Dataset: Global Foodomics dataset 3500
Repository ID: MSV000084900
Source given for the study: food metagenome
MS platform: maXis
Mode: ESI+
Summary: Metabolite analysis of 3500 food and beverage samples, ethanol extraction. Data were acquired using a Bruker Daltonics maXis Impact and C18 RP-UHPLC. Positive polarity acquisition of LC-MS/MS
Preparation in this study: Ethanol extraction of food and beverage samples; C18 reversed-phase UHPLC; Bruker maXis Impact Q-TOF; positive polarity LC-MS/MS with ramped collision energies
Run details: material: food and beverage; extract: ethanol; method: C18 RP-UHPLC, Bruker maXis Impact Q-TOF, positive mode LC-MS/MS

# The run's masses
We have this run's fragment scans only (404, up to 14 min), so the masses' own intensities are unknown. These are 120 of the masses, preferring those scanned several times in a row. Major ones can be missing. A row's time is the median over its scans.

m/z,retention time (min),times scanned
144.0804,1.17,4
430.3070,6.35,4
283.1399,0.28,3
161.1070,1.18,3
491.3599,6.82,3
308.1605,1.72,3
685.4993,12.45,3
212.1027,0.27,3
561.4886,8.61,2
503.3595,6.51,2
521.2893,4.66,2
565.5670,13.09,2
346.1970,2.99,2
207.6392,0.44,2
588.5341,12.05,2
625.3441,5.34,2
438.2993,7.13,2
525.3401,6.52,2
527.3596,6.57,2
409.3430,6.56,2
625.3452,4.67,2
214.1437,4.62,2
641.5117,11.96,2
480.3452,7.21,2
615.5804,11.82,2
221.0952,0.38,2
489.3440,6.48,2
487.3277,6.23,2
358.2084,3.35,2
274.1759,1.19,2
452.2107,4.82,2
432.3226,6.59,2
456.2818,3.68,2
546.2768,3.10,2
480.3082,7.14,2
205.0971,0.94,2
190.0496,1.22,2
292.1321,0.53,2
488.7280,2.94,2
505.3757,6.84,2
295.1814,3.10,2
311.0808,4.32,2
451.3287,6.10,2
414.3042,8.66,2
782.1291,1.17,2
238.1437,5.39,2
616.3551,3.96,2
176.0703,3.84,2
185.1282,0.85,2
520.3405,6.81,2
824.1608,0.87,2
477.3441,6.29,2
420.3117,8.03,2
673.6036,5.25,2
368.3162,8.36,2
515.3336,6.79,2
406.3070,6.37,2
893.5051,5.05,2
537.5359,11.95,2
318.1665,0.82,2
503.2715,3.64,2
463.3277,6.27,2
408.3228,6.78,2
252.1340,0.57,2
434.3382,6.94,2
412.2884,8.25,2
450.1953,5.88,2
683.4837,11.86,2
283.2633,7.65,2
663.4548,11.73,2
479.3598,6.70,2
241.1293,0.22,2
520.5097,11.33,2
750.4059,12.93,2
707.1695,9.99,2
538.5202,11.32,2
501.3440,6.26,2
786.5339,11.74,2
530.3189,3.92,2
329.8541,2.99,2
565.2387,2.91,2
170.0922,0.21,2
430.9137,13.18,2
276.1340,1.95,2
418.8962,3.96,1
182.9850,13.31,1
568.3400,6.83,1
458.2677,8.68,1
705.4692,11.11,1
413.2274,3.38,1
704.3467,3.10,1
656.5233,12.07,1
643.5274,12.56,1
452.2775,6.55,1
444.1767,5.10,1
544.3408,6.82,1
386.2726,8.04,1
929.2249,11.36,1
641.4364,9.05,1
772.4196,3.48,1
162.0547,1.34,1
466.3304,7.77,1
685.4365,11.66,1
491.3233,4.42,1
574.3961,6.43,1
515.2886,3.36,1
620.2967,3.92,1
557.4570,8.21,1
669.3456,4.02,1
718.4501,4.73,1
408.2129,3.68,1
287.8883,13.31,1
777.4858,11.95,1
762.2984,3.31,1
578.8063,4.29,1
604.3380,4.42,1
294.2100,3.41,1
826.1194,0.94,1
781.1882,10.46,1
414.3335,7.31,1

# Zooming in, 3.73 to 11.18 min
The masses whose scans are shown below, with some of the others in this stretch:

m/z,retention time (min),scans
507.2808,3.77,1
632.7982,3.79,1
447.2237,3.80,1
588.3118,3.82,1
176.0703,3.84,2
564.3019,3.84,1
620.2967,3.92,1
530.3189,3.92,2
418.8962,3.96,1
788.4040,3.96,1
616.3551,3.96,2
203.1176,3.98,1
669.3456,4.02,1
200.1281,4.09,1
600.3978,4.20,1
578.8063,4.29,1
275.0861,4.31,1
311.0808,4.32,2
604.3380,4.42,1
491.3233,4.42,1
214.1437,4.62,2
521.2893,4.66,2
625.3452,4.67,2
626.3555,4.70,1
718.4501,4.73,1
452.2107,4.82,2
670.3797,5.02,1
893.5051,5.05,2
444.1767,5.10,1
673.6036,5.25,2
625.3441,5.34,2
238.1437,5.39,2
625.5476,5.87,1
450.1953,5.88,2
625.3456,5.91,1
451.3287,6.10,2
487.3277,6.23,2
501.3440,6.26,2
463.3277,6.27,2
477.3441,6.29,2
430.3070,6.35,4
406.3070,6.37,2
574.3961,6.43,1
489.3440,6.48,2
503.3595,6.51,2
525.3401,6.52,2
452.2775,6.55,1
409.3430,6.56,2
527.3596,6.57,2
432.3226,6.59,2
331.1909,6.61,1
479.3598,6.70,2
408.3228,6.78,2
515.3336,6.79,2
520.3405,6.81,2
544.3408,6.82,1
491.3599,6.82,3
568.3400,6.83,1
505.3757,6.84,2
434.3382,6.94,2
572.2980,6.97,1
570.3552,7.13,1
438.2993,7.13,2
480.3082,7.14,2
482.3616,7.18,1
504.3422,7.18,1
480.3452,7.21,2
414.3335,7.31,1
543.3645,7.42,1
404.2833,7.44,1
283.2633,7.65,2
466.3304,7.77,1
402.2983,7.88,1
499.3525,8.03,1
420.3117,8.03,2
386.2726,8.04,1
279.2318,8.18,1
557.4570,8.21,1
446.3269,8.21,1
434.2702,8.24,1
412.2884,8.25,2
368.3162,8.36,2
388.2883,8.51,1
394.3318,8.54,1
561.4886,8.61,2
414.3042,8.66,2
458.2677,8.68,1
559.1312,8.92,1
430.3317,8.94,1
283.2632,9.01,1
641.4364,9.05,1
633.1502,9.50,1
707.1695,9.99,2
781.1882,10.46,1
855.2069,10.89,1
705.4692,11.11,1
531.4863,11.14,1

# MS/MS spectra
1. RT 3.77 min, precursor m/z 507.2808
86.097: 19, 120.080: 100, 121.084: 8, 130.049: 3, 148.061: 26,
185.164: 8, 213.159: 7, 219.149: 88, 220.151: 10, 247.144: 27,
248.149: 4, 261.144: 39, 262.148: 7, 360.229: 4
Assigned product ions: 261.144 C11H21N2O5+, 219.149 C13H19N2O+, 120.080 C8H10N+. C25H39N4O7+; most likely C25H38N4O7 as [M+H]+. No structure assigned. Likely class: Polypeptides.
Structure candidates for C25H38N4O7 [M+H]+, most likely first: CC(C)CC(NC(=O)C(NC(=O)C(N)Cc1ccccc1)C(C)C)C(=O)NC(CCC(=O)O)C(=O)O (in silico): 0.18; CCC(C)C(NC(=O)C(NC(=O)C(N)Cc1ccccc1)C(C)C)C(=O)NC(CCC(=O)O)C(=O)O (in silico): 0.03; not listed: 0.79

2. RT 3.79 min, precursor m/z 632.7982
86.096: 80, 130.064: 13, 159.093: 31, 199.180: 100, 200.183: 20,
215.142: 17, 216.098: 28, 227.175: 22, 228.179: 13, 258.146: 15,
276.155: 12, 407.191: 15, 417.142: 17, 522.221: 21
By mass alone: 86.096 C5H12N+. Formula: undetermined. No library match.

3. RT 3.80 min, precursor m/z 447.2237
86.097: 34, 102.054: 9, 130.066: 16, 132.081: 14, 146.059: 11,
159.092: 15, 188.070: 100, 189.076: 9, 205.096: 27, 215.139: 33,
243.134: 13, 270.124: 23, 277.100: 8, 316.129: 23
Fragments: 188.070 C11H10NO2+, 86.097 C5H12N+. C22H31N4O6+; most likely C22H30N4O6 as [M+H]+. No structure assigned. Likely class: Polypeptides.
Structure candidates for C22H30N4O6 [M+H]+, most likely first: CC(C)CC(N)C(=O)NC(CCC(=O)O)C(=O)NC(Cc1c[nH]c2ccccc12)C(=O)O: 0.46; Neogen, CCC(C)C(N)C(=O)NC(CCC(=O)O)C(=O)NC(Cc1c[nH]c2ccccc12)C(=O)O: 0.15; not listed: 0.39

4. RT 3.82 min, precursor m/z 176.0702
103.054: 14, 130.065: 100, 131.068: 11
Neutral losses: CH2O2 to 130.065. Fragment formulas: 130.065 C9H8N+, 103.054 C8H7+. [M+H]+ of C10H9NO2, probably Indole-3-acetic acid, O=C(O)Cc1c[nH]c2ccccc12. Likely class: Indoles and derivatives.
Structure candidates for C10H9NO2 [M+H]+, most likely first: Indole-3-acetic acid, O=C(O)Cc1c[nH]c2ccccc12: 0.71; not listed: 0.29

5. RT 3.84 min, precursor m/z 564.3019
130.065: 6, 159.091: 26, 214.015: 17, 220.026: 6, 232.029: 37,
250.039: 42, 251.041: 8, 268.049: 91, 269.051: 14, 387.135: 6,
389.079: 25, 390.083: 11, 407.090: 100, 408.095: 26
Best ion formula, uncertain: C25H43N5NaO8+. This ion alone may not settle the call.

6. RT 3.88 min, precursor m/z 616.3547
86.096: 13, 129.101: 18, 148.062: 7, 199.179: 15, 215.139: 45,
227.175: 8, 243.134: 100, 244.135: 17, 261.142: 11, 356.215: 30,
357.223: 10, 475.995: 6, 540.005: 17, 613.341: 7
Assigned product ions: 243.134 C11H19N2O4+, 215.139 C10H19N2O3+, 129.101 C6H13N2O+. Best ion formula, uncertain: C28H50N5O10+.

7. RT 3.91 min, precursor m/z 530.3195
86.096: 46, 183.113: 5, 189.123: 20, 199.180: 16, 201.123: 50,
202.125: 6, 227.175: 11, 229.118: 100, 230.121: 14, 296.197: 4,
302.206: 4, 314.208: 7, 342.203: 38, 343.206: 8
Fragment formulas: 342.203 C16H28N3O5+, 229.118 C10H17N2O4+, 201.123 C9H17N2O3+, 86.096 C5H12N+. C24H44N5O8+; most likely C24H43N5O8 as [M+H]+. No structure assigned. Likely class: Polypeptides.

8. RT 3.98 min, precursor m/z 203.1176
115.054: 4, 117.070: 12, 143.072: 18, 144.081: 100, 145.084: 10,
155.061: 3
Fragment formulas: 155.061 C10H7N2+, 144.081 C10H10N+, 117.070 C9H9+, 115.054 C9H7+. N-Acetyltryptamine, C12H14N2O, [M+H]+, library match (level 2). SMILES CC(=O)NCCc1c[nH]c2ccccc12. Compound class: Organoheterocyclic compounds > Indoles and derivatives.

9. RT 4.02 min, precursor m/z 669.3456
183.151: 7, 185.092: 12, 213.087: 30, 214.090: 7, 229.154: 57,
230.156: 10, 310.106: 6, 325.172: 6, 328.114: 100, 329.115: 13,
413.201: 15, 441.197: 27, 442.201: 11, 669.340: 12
C30H49N6O11+; most likely C30H48N6O11 as [M+H]+. No structure assigned.

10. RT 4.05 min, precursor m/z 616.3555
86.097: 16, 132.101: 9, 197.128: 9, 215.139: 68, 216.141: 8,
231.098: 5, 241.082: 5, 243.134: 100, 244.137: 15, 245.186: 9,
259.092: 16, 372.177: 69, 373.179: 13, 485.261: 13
Assigned ions: 372.177 C16H26N3O7+, 243.134 C11H19N2O4+. C28H50N5O10+; most likely C28H49N5O10 as [M+H]+. No structure assigned.

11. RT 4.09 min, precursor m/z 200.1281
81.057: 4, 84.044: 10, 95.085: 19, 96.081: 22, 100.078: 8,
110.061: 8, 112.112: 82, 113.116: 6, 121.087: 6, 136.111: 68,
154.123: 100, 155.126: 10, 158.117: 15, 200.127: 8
Peaks explained: 154.123 C9H16NO+, 136.111 C9H14N+, 112.112 C7H14N+, 96.081 C6H10N+. C10H18NO3+; most likely C10H17NO3 as [M+H]+. No structure assigned. Likely class: Carboxylic acids and derivatives.

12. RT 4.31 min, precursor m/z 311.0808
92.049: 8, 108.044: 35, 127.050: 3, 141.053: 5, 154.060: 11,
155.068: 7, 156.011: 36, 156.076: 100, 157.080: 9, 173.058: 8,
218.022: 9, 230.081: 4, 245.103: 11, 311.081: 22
Fragments: 156.076 C6H10N3O2+, 156.011 C6H6NO2S+. [M+H]+ of C12H14N4O4S, probably Sulfadimethoxine, COc1cc(NS(=O)(=O)c2ccc(N)cc2)nc(OC)n1. Likely class: Benzene and substituted derivatives.
Structure candidates for C12H14N4O4S [M+H]+, most likely first: Sulfadimethoxine, COc1cc(NS(=O)(=O)c2ccc(N)cc2)nc(OC)n1: 0.79; sulphamoprine, COc1cc(OC)nc(NS(=O)(=O)c2ccc(N)cc2)n1: 0.09; Sulfadoxine, COc1ncnc(NS(=O)(=O)c2ccc(N)cc2)c1OC: 0.05; not listed: 0.07

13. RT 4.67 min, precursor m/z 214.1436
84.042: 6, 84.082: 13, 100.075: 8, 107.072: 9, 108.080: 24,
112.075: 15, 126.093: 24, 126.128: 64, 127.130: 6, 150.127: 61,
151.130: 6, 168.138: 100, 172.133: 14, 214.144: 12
Neutral losses: C2H2O to 172.133, CH2O2 to 168.138, CH2O2 + H2O to 150.127. Assigned ions: 168.138 C10H18NO+, 150.127 C10H16N+, 126.128 C8H16N+. [M+H]+ of C11H19NO3; a weak lead is 4-methyl-2-[[(Z)-4-oxopent-2-en-2-yl]amino]pentanoic acid, CC(=O)C=C(C)NC(CC(C)C)C(=O)O or something close to it. Likely class: Carboxylic acids and derivatives.

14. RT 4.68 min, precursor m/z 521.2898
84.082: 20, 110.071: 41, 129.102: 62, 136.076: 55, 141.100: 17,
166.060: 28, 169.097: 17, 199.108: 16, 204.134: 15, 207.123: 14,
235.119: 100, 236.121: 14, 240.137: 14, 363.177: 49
By mass alone: 136.076 C8H10NO+, 110.071 C5H8N3+. Formula: undetermined. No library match.

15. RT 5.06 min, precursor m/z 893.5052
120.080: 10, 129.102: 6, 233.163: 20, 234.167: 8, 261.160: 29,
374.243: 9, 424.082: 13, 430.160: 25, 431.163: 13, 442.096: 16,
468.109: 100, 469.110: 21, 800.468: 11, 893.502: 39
By mass alone: 120.080 C8H10N+. Formula: undetermined. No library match.

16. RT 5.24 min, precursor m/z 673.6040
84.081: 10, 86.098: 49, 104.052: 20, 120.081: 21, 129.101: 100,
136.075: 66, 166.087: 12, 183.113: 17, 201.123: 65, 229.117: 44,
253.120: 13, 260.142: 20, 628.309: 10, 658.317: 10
By mass alone: 120.081 C8H10N+, 84.081 C5H10N+. Formula: undetermined. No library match.

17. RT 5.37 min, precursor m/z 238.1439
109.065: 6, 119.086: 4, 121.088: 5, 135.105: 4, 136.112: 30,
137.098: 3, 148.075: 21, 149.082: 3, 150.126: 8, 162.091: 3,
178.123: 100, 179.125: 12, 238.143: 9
Neutral losses: C2H4O2 to 178.123. Assigned product ions: 178.123 C11H16NO+, 150.126 C10H16N+, 148.075 C9H10NO+, 136.112 C9H14N+, 109.065 C7H9O+. C13H20NO3+; most likely C13H19NO3 as [M+H]+. No structure assigned.

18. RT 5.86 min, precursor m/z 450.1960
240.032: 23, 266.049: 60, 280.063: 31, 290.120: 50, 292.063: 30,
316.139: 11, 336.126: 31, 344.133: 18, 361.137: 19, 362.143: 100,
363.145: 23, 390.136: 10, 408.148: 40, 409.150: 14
Neutral losses: C3H6 to 408.148. Fragment formulas: 408.148 C20H26NO6S+, 362.143 C19H24NO4S+, 336.126 C17H22NO4S+, 290.120 C16H20NO2S+, 280.063 C13H14NO4S+, 266.049 C12H12NO4S+. Best ion formula, uncertain: C23H32NO6S+.

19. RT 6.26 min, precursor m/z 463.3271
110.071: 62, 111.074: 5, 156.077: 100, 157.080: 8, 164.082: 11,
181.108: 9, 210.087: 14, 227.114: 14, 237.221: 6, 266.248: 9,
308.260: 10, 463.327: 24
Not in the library, but it fragments like *NC(Cc1ncc[nH]1)C(=O)O with * = one 17:1 acyl chain offset by +57.0215 = +C2H3NO. (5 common, 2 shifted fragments) Formula C25H42N4O4, [M+H]+. Treat the relationship as a lead only.

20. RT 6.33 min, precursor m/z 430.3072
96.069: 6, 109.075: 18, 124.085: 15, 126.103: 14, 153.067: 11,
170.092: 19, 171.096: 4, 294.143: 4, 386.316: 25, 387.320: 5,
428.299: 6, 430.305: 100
Neutral losses: CO2 to 386.316. By mass alone: 109.075 C6H9N2+. Ranked ion formulas (unconfirmed): C25H40N3O3+ 0.13. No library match.

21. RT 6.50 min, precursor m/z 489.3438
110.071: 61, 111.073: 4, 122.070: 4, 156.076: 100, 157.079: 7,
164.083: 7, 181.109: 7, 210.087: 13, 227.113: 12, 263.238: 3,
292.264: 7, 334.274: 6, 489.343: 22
Fragment formulas: 227.113 C9H15N4O3+, 181.109 C8H13N4O+, 156.076 C6H10N3O2+, 110.071 C5H8N3+. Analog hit: *NC(Cc1ncc[nH]1)C(=O)O with * = one 18:2 acyl chain | [M+H]+ | delta +71.0371 | +C3H5NO. 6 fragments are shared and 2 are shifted. That gives C27H44N4O4 ([M+H]+). The scaffold is a hypothesis.

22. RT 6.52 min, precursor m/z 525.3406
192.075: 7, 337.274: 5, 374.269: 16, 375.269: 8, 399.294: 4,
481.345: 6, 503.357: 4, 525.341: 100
C28H46N4NaO4+; most likely C28H46N4O4 as [M+Na]+. No structure assigned. This ion alone may not settle the call.

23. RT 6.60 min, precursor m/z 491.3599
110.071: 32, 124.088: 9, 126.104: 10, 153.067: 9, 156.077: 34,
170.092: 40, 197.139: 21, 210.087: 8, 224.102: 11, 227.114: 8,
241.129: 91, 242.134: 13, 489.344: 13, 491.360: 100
By mass alone: 170.092 C7H12N3O2+. Ranked ion formulas (unconfirmed): C27H47N4O4+ 0.09. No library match.

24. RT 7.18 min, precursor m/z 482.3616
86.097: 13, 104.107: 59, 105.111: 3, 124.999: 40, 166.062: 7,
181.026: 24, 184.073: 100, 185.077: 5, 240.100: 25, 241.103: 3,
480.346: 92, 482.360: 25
[M+H]+ of C24H52NO6P. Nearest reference: LPC O-16:0; the fit is partial. Branching and the place of the chain on the backbone are not determined. Belongs to ether lysophosphatidylcholine.

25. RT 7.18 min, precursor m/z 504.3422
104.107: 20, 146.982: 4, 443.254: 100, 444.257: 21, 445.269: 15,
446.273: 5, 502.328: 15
Comes out with scan 24, and the two masses fit one molecule, C24H52NO6P, as [M+H]+ there and [M+Na]+ here. So this ion is probably C24H52NNaO6P+.

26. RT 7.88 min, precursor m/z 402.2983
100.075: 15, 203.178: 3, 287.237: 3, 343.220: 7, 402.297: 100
Best ion formula, uncertain: C23H41NNaO3+. This scan alone may not settle the call.

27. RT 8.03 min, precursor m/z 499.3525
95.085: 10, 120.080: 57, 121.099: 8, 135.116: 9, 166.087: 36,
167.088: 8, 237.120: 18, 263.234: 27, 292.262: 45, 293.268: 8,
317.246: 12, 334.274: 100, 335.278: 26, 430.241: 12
Fragments: 334.274 C21H36NO2+, 292.262 C19H34NO+, 166.087 C9H12NO2+, 120.080 C8H10N+. Best ion formula, uncertain: C30H47N2O4+. Likely class: Carboxylic acids and derivatives.

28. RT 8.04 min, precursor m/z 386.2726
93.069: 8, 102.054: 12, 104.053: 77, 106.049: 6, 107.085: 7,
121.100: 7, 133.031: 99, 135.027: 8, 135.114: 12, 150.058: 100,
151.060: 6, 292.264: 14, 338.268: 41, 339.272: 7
Neutral losses: CH4S to 338.268. Fragments: 150.058 C5H12NO2S+, 133.031 C5H9O2S+, 104.053 C4H10NS+. Likely the lipid FA 16:1 amide of methionine (C21H39NO3S, [M+H]+).

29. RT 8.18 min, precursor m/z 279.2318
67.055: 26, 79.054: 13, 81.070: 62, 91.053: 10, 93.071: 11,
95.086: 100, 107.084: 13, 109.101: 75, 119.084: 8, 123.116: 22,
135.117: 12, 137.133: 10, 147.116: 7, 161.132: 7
Fragments: 109.101 C8H13+, 95.086 C7H11+, 81.070 C6H9+. Likely the lipid FA 18:3 (C18H30O2, [M+H]+).

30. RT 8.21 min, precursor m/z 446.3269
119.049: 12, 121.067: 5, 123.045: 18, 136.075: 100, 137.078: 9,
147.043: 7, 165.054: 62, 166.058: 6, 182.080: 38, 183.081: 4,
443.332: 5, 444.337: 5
The ion is C27H44NO4+. Likely class: Carboxylic acids and derivatives. This scan alone may not settle the call.

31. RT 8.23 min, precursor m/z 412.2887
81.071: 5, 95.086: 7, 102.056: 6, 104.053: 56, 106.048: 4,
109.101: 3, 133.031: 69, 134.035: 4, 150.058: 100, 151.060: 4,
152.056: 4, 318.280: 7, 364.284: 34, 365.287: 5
Neutral losses: CH4S to 364.284. Fragments: 364.284 C22H38NO3+, 318.280 C21H36NO+, 150.058 C5H12NO2S+, 133.031 C5H9O2S+, 104.053 C4H10NS+, 102.056 C4H8NO2+. A weak lead: FA 18:2 amide of methionine, C23H41NO3S, [M+H]+.

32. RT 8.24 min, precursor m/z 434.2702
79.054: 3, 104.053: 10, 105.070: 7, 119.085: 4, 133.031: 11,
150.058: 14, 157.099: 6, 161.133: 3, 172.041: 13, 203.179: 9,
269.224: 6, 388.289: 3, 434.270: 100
Elutes with scan 31, and the two masses fit one molecule, C23H41NO3S, as [M+H]+ there and [M+Na]+ here. Fragment formulas: 172.041 C5H11NNaO2S+, 150.058 C5H12NO2S+, 133.031 C5H9O2S+, 104.053 C4H10NS+. A weak lead: FA 18:2 amide of methionine, C23H41NO3S, [M+Na]+.

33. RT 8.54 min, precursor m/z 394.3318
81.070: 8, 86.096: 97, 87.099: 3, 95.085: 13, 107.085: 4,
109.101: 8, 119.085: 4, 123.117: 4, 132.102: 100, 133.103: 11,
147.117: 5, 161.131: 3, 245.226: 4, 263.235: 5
Assigned ions: 147.117 C11H15+, 132.102 C6H14NO2+, 109.101 C8H13+, 95.085 C7H11+, 86.096 C5H12N+, 81.070 C6H9+. Likely the lipid FA 18:2 amide of leucine (C24H43NO3, [M+H]+).

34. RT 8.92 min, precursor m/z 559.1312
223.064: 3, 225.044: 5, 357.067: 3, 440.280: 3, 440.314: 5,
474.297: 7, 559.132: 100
Reads as siloxane background ion. This scan alone may not settle the call.

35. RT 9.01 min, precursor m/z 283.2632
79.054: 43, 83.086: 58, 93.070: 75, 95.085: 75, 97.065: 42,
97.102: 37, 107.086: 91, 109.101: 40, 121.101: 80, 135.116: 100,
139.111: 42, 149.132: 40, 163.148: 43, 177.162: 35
Assigned ions: 135.116 C10H15+, 121.101 C9H13+, 107.086 C8H11+, 95.085 C7H11+, 93.070 C7H9+, 83.086 C6H11+. C18H35O2+; most likely C18H34O2 as [M+H]+. No structure assigned. Likely class: Fatty Acyls.

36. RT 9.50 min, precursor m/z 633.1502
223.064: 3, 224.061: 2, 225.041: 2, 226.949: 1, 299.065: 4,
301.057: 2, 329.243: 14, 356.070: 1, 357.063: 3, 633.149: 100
Reads as siloxane background ion. This scan alone may not settle the call.

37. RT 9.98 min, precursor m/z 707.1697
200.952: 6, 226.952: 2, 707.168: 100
Reads as siloxane background ion. This scan alone may not settle the call.

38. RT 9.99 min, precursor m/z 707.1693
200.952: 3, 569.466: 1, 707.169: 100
Reads as siloxane background ion. This scan alone may not settle the call.

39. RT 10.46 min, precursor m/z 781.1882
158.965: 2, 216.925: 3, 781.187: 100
Reads as siloxane background ion. This scan alone may not settle the call.

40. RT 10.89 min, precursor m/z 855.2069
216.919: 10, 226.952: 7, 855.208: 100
Reads as siloxane background ion. This scan alone may not settle the call.

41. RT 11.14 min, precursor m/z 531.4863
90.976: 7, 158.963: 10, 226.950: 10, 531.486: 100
The ion is C32H64N2NaO2+. This ion alone may not settle the call.

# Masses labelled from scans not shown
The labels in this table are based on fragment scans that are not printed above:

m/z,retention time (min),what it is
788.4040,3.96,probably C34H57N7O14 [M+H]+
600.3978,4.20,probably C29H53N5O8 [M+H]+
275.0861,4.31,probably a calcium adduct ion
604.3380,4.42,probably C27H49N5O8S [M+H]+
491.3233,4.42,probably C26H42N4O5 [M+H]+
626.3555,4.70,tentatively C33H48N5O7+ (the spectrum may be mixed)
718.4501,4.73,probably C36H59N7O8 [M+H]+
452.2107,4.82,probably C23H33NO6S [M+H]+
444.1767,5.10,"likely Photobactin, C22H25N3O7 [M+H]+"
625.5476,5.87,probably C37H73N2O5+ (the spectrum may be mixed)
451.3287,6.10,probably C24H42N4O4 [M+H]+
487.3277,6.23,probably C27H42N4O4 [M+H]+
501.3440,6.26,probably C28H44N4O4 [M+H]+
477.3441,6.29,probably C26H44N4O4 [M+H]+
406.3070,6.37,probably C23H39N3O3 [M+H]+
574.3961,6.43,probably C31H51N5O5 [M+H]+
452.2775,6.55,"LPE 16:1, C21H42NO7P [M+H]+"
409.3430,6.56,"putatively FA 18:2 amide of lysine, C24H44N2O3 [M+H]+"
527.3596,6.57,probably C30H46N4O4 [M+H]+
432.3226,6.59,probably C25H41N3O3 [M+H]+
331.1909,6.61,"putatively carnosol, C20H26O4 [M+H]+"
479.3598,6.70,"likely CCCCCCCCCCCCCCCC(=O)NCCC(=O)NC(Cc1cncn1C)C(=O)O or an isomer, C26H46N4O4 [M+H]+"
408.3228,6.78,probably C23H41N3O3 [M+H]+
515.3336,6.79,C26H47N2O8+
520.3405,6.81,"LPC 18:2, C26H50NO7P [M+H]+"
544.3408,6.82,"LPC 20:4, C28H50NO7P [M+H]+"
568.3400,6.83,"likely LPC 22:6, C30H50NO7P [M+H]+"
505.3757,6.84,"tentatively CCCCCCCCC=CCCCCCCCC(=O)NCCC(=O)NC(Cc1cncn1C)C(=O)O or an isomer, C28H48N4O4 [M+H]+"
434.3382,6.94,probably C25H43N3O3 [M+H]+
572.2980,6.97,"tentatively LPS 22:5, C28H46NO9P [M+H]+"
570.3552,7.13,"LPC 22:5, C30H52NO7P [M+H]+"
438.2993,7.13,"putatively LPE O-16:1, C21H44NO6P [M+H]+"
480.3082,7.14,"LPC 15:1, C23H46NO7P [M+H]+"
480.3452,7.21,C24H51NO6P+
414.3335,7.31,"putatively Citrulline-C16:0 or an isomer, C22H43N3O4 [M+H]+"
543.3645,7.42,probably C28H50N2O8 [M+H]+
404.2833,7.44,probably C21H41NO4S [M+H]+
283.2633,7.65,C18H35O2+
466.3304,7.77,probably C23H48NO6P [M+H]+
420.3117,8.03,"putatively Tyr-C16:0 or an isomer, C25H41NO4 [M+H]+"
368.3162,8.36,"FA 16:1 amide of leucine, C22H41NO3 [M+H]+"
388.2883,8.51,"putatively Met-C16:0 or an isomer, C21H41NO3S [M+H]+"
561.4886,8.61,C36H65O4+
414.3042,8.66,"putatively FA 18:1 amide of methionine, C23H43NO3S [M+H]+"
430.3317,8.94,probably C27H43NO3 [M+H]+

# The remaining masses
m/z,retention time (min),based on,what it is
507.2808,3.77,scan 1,probably C25H38N4O7 [M+H]+
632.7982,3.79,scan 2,no label
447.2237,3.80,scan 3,probably C22H30N4O6 [M+H]+
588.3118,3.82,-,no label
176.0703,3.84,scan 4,"likely Indole-3-acetic acid, C10H9NO2 [M+H]+"
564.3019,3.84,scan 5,tentatively C25H43N5NaO8+
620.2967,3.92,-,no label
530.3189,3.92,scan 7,probably C24H43N5O8 [M+H]+
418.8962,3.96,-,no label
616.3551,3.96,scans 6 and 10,probably C28H49N5O10 [M+H]+
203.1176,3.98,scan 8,"putatively N-Acetyltryptamine, C12H14N2O [M+H]+"
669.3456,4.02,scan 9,probably C30H48N6O11 [M+H]+
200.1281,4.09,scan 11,probably C10H17NO3 [M+H]+
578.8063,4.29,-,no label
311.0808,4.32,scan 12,"likely Sulfadimethoxine, C12H14N4O4S [M+H]+, often an added standard"
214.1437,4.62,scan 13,"tentatively 4-methyl-2-[[(Z)-4-oxopent-2-en-2-yl]amino]pentanoic acid or an isomer, C11H19NO3 [M+H]+"
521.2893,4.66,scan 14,no label
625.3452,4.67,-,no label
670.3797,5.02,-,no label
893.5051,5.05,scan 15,no label
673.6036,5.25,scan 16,no label
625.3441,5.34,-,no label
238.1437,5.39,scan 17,probably C13H19NO3 [M+H]+
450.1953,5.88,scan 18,tentatively C23H32NO6S+
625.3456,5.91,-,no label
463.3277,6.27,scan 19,probably C25H42N4O4 [M+H]+
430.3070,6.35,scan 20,no label
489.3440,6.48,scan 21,probably C27H44N4O4 [M+H]+
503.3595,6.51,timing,probably [M+H]+ of the molecule that gives 525.3401 (C28H46N4O4)
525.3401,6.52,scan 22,probably C28H46N4O4 [M+Na]+
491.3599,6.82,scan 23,no label
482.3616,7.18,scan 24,"tentatively LPC O-16:0 or an isomer, C24H52NO6P [M+H]+"
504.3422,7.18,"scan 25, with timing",probably [M+Na]+ of the molecule that gives 482.3616 (tentatively LPC O-16:0 or an isomer)
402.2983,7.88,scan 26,tentatively C23H41NNaO3+
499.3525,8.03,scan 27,tentatively C30H47N2O4+
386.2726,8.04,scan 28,"likely FA 16:1 amide of methionine, C21H39NO3S [M+H]+"
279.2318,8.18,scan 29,"likely FA 18:3, C18H30O2 [M+H]+"
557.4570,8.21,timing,probably [2M+H]+ of the molecule that gives 279.2318 (likely FA 18:3)
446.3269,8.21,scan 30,probably C27H44NO4+
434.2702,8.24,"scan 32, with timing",probably [M+Na]+ of the molecule that gives 412.2884 (tentatively FA 18:2 amide of methionine)
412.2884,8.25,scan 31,"tentatively FA 18:2 amide of methionine, C23H41NO3S [M+H]+"
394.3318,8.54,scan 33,"likely FA 18:2 amide of leucine, C24H43NO3 [M+H]+"
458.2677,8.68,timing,probably [M+2Na-H]+ of the molecule that gives 414.3042 (putatively FA 18:1 amide of methionine)
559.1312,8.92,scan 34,probably a siloxane background ion
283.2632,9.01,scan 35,probably C18H34O2 [M+H]+
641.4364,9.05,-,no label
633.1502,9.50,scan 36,probably a siloxane background ion
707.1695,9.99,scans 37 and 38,probably a siloxane background ion
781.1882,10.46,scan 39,probably a siloxane background ion
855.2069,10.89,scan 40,probably a siloxane background ion
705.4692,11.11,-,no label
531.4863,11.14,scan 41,probably C32H64N2NaO2+

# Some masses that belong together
- At 6.52 min, 2 masses probably come from one molecule, C28H46N4O4: 525.3401 [M+Na]+ and 503.3595 [M+H]+.
- At 7.18 min, 2 masses probably come from one molecule, tentatively LPC O-16:0 or an isomer (C24H52NO6P): 482.3616 [M+H]+ and 504.3422 [M+Na]+.
- At 8.18 min, 2 masses probably come from one molecule, likely FA 18:3 (C18H30O2): 279.2318 [M+H]+ and 557.4570 [2M+H]+.
- At 8.25 min, 2 masses probably come from one molecule, tentatively FA 18:2 amide of methionine (C23H41NO3S): 412.2884 [M+H]+ and 434.2702 [M+Na]+.
- At 8.66 min, 2 masses probably come from one molecule, putatively FA 18:1 amide of methionine (C23H43NO3S): 414.3042 [M+H]+ and 458.2677 [M+2Na-H]+.